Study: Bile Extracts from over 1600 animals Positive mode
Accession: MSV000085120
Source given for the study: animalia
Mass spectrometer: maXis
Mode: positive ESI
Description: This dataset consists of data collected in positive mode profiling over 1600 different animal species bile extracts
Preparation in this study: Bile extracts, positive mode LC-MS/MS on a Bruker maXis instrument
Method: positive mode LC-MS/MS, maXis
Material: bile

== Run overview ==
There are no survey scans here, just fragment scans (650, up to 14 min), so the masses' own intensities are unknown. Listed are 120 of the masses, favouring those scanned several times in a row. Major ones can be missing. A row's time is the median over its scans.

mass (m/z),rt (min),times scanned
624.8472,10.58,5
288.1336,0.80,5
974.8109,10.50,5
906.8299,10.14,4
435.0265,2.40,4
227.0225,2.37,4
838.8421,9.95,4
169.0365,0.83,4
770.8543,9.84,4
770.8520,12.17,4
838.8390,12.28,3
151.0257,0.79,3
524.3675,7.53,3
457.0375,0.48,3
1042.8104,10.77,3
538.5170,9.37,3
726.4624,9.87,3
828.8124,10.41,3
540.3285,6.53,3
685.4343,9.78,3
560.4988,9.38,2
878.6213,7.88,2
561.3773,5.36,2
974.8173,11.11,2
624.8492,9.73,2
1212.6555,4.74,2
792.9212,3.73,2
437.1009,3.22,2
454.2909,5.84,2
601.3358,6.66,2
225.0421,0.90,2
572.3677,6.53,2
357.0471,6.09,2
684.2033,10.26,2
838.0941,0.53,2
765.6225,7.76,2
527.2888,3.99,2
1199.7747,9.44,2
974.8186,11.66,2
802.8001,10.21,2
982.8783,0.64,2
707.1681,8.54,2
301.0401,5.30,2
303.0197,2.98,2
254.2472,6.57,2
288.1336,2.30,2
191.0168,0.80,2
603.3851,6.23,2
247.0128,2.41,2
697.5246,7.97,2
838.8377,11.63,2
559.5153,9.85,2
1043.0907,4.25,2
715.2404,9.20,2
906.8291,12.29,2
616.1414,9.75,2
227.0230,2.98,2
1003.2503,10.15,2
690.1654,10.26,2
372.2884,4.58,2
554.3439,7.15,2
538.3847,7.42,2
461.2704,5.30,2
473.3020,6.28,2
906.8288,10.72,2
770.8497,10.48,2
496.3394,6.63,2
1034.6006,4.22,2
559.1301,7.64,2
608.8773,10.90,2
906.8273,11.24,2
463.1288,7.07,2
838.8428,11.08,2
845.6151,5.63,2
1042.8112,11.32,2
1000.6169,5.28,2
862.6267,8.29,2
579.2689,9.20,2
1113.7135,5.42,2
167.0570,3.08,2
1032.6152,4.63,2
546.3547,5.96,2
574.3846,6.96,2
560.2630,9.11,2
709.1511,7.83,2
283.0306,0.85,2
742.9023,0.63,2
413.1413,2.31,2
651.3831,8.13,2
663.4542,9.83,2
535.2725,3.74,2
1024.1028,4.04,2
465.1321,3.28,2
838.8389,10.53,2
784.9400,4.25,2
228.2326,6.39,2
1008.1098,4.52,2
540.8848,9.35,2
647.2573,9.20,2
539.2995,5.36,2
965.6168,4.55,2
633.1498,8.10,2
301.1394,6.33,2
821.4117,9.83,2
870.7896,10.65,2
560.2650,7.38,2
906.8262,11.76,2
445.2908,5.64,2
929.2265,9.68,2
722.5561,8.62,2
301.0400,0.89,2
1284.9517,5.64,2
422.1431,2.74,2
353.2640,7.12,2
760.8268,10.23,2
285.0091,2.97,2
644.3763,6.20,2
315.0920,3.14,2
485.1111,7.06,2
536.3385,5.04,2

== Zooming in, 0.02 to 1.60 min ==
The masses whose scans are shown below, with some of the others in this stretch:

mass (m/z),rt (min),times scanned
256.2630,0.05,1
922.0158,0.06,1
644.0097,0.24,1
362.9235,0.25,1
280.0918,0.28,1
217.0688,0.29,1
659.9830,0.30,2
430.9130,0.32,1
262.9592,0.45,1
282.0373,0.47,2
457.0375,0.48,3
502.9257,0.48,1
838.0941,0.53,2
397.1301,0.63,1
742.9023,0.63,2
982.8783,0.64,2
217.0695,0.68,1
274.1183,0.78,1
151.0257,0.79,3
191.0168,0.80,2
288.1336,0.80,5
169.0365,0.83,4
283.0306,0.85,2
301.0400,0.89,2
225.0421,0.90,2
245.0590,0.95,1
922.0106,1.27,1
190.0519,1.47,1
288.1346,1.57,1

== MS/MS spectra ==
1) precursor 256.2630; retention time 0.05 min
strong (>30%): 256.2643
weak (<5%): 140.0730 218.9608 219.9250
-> Ion formula probably C16H34NO+.

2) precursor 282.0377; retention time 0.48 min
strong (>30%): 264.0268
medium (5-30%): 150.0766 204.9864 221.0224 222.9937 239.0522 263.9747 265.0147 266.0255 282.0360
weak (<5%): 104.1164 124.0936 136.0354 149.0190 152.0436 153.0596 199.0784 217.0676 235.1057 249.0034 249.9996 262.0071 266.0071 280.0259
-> Formula candidates: C8H13NO8P+, score 0.65. The first would be C8H12NO8P as [M+H]+. Under C8H13NO8P+: assigned product ions: 266.0071 C7H9NO8P+, 264.0268 C8H11NO7P+, 221.0224 C7H10O6P+, 150.0766 C5H12NO4+. Precursor loses H2O to 264.0268.

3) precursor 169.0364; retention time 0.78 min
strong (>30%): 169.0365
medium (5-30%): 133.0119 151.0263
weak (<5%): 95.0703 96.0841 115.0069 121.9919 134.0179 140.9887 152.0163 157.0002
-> Formula candidates: C4H10ClN2O3+, score 0.15. Precursor loses H2O to 151.0263.

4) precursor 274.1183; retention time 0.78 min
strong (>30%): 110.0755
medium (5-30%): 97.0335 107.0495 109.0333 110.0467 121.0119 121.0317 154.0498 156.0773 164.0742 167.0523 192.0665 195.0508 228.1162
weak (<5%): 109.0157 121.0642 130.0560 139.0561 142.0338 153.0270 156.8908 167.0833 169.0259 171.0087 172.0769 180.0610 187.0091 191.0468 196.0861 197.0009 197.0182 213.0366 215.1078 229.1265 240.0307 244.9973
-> Ion formula probably C14H16N3O3+. Some main peaks are unassigned, so the spectrum may be mixed.

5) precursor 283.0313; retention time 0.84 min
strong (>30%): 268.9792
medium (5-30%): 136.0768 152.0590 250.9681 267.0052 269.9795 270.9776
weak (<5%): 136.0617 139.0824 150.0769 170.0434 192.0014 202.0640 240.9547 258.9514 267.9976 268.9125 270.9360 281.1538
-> Reads as inorganic or metal-containing ion. Confidence 0.80.

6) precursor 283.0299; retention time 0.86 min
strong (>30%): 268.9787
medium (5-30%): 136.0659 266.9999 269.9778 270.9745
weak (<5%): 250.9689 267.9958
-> Reads as inorganic or metal-containing ion. Confidence 0.80.

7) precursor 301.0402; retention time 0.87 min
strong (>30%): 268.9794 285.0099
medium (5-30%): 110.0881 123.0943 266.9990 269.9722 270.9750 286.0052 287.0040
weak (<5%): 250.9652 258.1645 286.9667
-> Reads as siloxane background ion. Confidence 0.95.

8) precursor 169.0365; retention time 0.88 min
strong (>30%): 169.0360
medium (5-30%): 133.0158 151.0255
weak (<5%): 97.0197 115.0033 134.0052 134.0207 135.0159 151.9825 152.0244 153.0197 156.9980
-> Formula candidates: C5H5N4O3+, score 0.12. Precursor loses H2O to 151.0255, 2 H2O to 133.0158. By mass alone: 115.0033 C4H3O4+.

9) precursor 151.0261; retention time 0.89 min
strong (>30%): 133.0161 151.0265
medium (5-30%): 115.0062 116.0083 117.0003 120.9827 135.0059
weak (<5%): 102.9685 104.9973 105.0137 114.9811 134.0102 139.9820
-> Precursor loses H2O to 133.0161, 2 H2O to 115.0062.

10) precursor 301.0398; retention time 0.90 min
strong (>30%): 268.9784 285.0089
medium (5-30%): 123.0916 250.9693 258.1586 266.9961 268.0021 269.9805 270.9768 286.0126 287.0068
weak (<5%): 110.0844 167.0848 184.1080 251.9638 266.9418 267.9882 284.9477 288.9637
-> Reads as siloxane background ion. Confidence 0.95.

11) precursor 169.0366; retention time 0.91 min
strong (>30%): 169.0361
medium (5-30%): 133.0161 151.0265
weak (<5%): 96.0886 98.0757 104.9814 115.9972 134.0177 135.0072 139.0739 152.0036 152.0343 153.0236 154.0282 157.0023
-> Precursor loses H2O to 151.0265, 2 H2O to 133.0161.

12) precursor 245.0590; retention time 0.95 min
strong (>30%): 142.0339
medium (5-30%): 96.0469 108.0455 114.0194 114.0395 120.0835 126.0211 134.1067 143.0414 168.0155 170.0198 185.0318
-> By mass alone: 114.0194 C4H4NO3+, 108.0455 C6H6NO+.

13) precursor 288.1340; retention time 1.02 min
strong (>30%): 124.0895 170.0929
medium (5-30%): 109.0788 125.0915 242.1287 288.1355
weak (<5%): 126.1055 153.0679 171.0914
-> Ion formula C15H18N3O3+; adduct and structure open. Confidence 0.99. Class: Carboxylic acids and derivatives.
Peak formulas, by exact mass: m/z 170.0929 C7H12N3O2+ | m/z 242.1287 C14H16N3O+ (loss of CH2O2) | m/z 288.1355 precursor

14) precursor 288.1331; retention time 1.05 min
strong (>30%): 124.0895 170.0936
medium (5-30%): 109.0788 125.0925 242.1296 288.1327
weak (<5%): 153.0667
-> Ion formula C15H18N3O3+; adduct and structure open. Confidence 0.97. Class: Carboxylic acids and derivatives. A better scan would help confirm this.
Peak formulas, by exact mass: m/z 242.1296 C14H16N3O+ (loss of CH2O2) | m/z 288.1327 precursor

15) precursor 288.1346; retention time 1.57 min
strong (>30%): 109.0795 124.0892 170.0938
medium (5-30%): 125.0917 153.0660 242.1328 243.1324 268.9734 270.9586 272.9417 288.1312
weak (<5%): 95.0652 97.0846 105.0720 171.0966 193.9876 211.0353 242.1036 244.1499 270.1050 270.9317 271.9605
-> Ion formula C15H18N3O3+; adduct and structure open. Confidence 0.90.
Peak formulas, by exact mass: m/z 153.0660 C7H9N2O2+ | m/z 288.1312 precursor

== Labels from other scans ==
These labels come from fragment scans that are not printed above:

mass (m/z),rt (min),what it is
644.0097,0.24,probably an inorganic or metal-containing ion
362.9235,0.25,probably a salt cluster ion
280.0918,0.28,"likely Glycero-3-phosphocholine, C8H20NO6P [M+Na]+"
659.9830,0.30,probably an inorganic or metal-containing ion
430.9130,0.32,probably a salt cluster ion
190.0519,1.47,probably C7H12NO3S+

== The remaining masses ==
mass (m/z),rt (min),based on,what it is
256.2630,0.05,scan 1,tentatively C16H34NO+
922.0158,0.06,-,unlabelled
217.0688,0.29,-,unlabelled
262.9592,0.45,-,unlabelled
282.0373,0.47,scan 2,unlabelled
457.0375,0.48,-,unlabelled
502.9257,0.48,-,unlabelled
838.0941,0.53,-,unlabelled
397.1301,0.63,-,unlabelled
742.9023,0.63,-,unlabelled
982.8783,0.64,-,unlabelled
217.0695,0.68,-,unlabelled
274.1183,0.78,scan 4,tentatively C14H16N3O3+ (the spectrum may be mixed)
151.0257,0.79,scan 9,unlabelled
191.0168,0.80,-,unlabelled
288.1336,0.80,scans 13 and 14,C15H18N3O3+
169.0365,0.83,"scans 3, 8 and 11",unlabelled
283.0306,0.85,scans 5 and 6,probably an inorganic or metal-containing ion
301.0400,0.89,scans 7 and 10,probably a siloxane background ion
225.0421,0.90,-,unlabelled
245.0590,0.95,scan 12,unlabelled
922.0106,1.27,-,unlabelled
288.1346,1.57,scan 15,C15H18N3O3+